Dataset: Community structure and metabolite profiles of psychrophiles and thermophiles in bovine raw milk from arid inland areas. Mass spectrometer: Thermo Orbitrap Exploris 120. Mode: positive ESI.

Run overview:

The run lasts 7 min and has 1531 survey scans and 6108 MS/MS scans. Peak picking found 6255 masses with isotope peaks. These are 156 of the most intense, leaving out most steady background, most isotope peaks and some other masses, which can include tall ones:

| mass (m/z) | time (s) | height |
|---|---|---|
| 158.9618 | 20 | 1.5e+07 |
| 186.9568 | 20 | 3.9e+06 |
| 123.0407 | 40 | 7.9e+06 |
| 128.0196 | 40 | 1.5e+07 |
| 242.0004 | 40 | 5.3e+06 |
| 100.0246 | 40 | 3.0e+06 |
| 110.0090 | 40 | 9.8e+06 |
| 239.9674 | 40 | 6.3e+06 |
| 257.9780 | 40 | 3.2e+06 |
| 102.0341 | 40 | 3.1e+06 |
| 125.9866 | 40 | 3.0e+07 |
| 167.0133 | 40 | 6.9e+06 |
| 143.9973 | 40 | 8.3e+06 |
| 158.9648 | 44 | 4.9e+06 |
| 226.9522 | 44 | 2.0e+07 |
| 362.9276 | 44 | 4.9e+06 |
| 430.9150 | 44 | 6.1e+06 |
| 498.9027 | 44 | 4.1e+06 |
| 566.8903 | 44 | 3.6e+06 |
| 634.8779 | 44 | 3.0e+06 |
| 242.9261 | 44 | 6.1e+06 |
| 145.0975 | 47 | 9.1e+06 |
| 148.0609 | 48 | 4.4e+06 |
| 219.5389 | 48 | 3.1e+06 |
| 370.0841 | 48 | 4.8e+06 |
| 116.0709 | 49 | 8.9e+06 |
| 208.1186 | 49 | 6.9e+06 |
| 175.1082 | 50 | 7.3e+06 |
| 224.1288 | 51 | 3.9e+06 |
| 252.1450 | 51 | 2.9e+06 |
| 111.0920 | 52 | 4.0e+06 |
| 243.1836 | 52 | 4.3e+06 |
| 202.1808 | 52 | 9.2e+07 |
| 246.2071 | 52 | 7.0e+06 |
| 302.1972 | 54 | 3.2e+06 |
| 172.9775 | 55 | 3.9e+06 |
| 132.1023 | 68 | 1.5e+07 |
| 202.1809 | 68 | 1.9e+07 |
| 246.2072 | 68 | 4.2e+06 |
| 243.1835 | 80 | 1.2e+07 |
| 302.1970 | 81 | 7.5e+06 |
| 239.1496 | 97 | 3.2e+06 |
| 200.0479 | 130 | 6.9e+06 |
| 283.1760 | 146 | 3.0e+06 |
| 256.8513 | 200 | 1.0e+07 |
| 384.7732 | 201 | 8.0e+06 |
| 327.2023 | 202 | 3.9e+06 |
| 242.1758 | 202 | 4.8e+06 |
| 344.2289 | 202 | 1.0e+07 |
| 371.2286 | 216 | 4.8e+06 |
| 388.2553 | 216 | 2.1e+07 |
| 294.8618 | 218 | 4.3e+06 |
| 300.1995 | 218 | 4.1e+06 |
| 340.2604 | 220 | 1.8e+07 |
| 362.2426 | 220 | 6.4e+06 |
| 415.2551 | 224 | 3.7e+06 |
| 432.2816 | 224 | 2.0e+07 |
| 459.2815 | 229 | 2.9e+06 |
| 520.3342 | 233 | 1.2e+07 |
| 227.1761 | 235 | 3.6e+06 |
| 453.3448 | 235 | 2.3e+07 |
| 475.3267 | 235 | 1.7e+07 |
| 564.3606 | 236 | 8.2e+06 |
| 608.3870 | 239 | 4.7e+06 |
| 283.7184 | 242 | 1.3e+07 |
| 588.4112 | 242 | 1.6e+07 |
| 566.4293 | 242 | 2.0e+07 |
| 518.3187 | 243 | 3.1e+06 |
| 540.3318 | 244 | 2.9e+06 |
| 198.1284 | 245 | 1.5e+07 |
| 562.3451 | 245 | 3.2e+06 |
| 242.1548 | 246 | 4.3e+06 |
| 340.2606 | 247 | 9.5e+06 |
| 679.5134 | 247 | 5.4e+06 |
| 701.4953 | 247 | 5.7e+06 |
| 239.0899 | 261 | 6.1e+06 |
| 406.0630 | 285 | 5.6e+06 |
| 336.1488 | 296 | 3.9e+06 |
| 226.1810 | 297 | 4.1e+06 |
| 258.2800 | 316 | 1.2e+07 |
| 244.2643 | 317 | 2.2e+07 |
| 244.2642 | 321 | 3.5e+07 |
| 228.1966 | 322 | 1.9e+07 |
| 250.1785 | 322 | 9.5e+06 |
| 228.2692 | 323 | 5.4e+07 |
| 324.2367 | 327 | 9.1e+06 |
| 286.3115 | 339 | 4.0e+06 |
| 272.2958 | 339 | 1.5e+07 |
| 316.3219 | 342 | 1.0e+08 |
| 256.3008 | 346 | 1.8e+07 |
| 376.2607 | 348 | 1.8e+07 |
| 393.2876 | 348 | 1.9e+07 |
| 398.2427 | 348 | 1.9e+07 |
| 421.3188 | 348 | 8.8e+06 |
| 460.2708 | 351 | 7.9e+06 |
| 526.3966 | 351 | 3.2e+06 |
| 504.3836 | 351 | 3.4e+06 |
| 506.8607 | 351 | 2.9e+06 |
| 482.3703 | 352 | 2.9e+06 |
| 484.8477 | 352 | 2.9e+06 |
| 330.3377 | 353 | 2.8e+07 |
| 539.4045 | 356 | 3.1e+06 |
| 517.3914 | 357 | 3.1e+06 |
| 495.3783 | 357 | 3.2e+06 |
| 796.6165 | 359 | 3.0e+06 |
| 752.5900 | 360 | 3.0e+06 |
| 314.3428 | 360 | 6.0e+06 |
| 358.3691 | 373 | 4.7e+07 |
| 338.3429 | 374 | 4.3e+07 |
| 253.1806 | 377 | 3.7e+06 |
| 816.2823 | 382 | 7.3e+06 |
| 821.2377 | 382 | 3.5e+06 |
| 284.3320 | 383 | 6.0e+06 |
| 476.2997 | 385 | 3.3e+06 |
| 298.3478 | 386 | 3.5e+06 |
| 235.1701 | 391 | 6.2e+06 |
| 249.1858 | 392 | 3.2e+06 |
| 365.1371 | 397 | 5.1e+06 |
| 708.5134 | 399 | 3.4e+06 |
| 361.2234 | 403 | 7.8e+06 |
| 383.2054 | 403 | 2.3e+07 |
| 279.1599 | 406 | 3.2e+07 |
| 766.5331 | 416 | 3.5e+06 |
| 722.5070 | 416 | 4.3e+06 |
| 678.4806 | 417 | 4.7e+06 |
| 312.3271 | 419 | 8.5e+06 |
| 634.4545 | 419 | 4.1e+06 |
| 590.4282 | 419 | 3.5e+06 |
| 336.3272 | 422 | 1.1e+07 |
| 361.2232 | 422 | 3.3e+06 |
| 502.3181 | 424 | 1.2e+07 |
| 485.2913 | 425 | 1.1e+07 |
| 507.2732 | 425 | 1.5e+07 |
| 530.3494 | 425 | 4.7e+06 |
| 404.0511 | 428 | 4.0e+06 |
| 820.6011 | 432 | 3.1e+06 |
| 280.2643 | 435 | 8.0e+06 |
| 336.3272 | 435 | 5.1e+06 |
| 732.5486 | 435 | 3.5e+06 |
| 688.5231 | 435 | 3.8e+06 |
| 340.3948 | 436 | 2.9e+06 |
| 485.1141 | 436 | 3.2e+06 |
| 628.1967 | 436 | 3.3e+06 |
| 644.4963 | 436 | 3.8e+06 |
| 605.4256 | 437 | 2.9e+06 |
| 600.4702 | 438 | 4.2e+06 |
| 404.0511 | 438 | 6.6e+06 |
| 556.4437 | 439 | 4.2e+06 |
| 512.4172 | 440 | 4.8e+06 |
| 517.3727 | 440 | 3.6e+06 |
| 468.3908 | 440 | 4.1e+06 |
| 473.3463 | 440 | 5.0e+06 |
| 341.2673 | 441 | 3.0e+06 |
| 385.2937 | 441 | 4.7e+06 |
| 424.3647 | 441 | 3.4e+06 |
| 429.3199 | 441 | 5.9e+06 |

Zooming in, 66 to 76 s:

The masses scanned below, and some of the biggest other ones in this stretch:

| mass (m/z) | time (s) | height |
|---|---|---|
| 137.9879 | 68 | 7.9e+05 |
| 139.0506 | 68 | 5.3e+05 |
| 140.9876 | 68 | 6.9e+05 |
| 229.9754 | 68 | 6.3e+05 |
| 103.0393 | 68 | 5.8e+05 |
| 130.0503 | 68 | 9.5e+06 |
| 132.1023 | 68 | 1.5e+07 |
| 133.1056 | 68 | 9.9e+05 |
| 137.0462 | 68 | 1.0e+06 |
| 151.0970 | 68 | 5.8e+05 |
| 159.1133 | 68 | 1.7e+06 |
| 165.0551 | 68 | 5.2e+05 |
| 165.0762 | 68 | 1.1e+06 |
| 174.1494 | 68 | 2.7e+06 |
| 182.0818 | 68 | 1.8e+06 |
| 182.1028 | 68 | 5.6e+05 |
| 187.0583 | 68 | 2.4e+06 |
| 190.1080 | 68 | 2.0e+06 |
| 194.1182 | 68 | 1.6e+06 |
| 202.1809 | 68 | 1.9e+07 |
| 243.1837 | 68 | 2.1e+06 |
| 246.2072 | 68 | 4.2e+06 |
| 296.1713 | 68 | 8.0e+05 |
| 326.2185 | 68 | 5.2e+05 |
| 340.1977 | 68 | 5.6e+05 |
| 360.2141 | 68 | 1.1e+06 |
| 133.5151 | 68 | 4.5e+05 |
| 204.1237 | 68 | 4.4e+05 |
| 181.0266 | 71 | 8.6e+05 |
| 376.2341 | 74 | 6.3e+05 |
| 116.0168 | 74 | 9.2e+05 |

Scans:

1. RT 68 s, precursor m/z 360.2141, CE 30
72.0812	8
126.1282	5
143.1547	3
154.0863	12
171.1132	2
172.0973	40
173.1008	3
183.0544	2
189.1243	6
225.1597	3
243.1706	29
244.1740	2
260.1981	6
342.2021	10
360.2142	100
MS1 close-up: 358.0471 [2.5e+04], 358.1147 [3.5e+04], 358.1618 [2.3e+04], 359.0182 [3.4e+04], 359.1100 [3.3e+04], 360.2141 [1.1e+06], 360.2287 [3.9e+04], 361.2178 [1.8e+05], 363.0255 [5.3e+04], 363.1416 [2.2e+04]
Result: Fragment formulas: 260.1981 C12H26N3O3+, 243.1706 C12H23N2O3+, 189.1243 C8H17N2O3+, 172.0973 C8H14NO3+, 154.0863 C8H12NO2+, 72.0812 C4H10N+. The ion is C16H30N3O6+. Class: Carboxylic acids and derivatives.

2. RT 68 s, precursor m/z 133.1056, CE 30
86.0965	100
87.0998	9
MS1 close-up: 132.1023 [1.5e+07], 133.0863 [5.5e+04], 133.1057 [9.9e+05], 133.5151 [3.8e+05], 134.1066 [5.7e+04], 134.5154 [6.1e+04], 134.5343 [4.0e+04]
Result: [M+H]+ of C6H13NO2; a weak lead is Leucine, CC(C)CC(N)C(=O)O or something close to it. Class: Carboxylic acids and derivatives. The selected precursor is its M+1 isotope peak.

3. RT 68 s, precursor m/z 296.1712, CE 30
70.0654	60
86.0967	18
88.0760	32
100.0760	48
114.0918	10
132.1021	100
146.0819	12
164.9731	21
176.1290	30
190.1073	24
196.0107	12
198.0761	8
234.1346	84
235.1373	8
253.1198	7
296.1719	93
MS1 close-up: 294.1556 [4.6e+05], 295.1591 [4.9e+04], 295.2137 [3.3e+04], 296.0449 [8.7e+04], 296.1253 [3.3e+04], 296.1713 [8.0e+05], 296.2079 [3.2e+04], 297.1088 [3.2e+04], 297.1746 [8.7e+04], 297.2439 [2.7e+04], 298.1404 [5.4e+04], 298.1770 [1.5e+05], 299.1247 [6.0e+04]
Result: Fragment formulas: 234.1346 C10H20NO5+, 198.0761 C9H12NO4+, 190.1073 C8H16NO4+, 176.1290 C8H18NO3+. Formula only (level 4): ion C12H26NO7+; adduct uncertain.

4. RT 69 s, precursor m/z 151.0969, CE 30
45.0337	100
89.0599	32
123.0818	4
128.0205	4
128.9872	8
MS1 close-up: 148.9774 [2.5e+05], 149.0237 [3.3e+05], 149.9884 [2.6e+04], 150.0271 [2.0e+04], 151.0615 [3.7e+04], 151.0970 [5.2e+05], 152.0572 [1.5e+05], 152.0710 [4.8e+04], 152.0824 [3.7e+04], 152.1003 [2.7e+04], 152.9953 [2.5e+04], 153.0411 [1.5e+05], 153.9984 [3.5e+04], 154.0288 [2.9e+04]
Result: Fragment formulas: 89.0599 C4H9O2+, 45.0337 C2H5O+. Likely Triethylene glycol, OCCOCCOCCO (C6H14O4, [M+H]+). Class: Organooxygen compounds.
Possible structures for C6H14O4 [M+H]+ (probability):
  Triethylene glycol, OCCOCCOCCO: 0.78
  something else: 0.22

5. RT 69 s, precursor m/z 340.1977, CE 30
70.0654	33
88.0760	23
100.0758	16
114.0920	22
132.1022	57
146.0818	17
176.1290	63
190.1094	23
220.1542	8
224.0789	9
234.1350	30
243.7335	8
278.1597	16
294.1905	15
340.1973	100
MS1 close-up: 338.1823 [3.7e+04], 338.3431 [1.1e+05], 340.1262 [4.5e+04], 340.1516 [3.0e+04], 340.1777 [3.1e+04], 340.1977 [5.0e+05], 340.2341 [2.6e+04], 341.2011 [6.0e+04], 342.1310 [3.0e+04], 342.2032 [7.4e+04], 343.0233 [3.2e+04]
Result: Assigned ions: 234.1350 C10H20NO5+, 176.1290 C8H18NO3+, 132.1022 C6H14NO2+, 114.0920 C6H12NO+, 88.0760 C4H10NO+, 70.0654 C4H8N+. Best ion formula, uncertain: C14H30NO8+.

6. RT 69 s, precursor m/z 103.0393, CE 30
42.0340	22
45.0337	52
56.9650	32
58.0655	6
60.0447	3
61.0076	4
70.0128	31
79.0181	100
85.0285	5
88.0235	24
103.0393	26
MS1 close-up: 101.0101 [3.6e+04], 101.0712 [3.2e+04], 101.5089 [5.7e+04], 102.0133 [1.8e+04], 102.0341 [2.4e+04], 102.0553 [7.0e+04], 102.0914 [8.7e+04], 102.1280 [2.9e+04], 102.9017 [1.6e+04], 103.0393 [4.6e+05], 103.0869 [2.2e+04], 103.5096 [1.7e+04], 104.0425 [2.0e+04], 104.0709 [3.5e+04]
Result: Assigned ions: 85.0285 C4H5O2+, 45.0337 C2H5O+. The ion is C4H7O3+. Much of the strong signal is not assigned to this ion.

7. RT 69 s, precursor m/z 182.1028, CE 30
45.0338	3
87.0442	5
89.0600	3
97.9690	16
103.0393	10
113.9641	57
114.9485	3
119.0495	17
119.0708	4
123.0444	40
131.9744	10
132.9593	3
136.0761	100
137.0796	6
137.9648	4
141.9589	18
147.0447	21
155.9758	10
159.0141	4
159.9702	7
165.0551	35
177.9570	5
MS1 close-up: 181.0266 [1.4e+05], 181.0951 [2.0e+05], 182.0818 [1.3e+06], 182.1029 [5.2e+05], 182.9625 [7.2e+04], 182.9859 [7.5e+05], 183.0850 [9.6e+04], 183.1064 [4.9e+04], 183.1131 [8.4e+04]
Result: Assigned product ions: 119.0708 C5H11O3+, 103.0393 C4H7O3+, 87.0442 C4H7O2+. Likely formula C6H12O5 ([M+NH4]+, ion C6H16NO5+). Much of the strong signal is not assigned to this ion. The spectrum may be mixed.

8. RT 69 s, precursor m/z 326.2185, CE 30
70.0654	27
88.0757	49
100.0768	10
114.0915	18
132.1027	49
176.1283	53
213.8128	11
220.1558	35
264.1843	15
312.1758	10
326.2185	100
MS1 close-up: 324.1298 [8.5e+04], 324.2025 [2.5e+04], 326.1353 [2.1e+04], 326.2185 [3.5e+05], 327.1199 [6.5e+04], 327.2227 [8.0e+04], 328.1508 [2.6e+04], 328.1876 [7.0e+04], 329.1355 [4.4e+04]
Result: Peaks explained: 176.1283 C8H18NO3+, 132.1027 C6H14NO2+. Likely formula C14H31NO7 ([M+H]+, ion C14H32NO7+).
Possible structures for C14H31NO7 [M+H]+ (probability):
  OCCOCCNCCOCCOCCOCCOCCO: 0.21
  2-[bis[2-[2-(2-hydroxyethoxy)ethoxy]ethyl]amino]ethanol, OCCOCCOCCN(CCO)CCOCCOCCO: 0.13
  OCCOCCOCCN(CCOCCO)CCOCCO: 0.10
  OCCOCCOCCNCCOCCOCCOCCO: 0.09
  something else: 0.47

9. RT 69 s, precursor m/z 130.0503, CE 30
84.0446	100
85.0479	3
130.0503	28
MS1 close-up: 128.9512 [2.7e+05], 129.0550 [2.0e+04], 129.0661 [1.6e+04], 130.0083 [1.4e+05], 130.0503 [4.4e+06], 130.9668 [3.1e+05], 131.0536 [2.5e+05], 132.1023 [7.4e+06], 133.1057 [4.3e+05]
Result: Neutral losses: CH2O2 to 84.0446. Likely formula C5H7NO3 ([M+H]+, ion C5H8NO3+).
Possible structures for C5H7NO3 [M+H]+ (probability):
  Pyroglutamic acid, O=C1CCC(C(=O)O)N1: 0.14
  2-methylidene-1,3-oxazolidine-4-carboxylic acid, C=C1NC(C(=O)O)CO1: 0.03
  something else: 0.83

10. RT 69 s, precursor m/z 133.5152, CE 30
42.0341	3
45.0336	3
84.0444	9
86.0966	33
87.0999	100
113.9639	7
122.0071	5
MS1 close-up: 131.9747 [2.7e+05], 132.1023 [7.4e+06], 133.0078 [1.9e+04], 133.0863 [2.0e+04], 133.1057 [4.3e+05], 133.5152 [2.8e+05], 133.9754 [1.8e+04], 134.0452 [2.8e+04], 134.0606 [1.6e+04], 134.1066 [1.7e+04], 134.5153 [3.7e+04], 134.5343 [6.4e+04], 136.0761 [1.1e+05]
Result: Unknown. The spectrum may be mixed.

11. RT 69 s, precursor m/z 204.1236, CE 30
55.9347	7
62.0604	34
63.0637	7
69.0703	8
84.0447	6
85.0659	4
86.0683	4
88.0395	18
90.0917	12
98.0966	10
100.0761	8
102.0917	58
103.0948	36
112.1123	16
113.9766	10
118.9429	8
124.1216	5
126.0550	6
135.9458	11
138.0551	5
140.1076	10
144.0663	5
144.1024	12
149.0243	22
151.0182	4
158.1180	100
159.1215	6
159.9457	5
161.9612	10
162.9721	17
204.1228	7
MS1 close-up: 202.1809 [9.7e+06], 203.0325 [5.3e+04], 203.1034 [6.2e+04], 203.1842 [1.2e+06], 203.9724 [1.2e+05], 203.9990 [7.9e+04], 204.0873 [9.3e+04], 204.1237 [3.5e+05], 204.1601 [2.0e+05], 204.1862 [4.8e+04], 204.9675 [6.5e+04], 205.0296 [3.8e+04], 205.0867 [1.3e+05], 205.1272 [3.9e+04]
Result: Assigned product ions: 158.1180 C8H16NO2+, 144.1024 C7H14NO2+, 112.1123 C7H14N+, 102.0917 C5H12NO+, 88.0395 C3H6NO2+, 62.0604 C2H8NO+. The ion is C9H18NO4+. Class: Carboxylic acids and derivatives.

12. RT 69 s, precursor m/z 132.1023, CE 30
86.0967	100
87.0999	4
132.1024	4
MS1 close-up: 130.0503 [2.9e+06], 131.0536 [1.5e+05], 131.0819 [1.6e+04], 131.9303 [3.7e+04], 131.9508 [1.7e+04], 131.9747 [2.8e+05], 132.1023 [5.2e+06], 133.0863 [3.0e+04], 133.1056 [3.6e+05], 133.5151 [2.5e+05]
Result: Neutral losses: CH2O2 to 86.0967. Likely Leucine, CC(C)CC(N)C(=O)O or a close isomer (C6H13NO2, [M+H]+). Class: Carboxylic acids and derivatives.

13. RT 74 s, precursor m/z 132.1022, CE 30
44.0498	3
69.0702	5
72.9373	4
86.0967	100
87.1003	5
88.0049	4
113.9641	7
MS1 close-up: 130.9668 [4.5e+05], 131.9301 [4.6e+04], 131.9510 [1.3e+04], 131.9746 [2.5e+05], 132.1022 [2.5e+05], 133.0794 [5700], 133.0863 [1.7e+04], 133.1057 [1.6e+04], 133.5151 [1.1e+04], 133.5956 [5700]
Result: Neutral losses: CH2O2 to 86.0967. Assigned ions: 86.0967 C5H12N+, 69.0702 C5H9+. Likely Leucine, CC(C)CC(N)C(=O)O or a close isomer (C6H13NO2, [M+H]+). Class: Carboxylic acids and derivatives. The spectrum may be mixed.

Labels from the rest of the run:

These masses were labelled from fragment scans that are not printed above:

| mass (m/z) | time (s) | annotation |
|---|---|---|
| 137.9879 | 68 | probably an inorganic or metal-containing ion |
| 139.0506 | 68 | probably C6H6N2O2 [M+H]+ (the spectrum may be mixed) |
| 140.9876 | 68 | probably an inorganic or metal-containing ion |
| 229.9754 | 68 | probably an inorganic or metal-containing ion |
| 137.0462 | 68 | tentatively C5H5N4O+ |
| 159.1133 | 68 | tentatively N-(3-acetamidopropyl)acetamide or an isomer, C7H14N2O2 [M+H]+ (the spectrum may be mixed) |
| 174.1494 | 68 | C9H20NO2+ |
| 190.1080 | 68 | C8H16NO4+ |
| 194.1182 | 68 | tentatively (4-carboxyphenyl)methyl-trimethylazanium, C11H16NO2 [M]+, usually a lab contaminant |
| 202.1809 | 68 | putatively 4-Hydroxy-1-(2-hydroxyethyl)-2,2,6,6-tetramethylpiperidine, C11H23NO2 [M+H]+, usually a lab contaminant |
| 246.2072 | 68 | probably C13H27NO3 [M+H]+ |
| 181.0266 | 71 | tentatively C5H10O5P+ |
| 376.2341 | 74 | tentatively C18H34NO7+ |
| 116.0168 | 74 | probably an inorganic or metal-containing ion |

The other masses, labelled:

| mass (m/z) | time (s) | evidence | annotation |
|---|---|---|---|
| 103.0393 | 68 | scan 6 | probably C4H7O3+ (the spectrum may be mixed) |
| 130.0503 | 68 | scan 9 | probably C5H7NO3 [M+H]+ |
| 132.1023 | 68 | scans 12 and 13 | likely Leucine or an isomer, C6H13NO2 [M+H]+ |
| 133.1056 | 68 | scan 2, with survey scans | probably an isotope peak of 132.1023 |
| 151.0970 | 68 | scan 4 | likely Triethylene glycol, C6H14O4 [M+H]+, usually a lab contaminant |
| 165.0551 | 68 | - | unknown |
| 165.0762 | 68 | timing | probably [M+H]+ of the molecule that gives 182.1028 (C6H12O5) |
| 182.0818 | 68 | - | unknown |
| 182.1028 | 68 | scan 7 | probably C6H12O5 [M+NH4]+ (the spectrum may be mixed) |
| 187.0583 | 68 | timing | probably [M+Na]+ of the molecule that gives 182.1028 (C6H12O5) |
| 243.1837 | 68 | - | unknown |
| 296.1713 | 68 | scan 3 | C12H26NO7+, in a PEG-type series, so probably a contaminant |
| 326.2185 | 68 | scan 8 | probably C14H31NO7 [M+H]+, in a PEG-type series, so probably a contaminant |
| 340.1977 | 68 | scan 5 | tentatively C14H30NO8+, in a PEG-type series, so probably a contaminant |
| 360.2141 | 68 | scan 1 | C16H30N3O6+ |
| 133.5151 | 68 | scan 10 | unknown |
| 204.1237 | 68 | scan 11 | C9H18NO4+ |

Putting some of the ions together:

- At 68 s, 3 masses probably come from one molecule, C6H12O5: 182.1028 [M+NH4]+, 165.0762 [M+H]+ and 187.0583 [M+Na]+.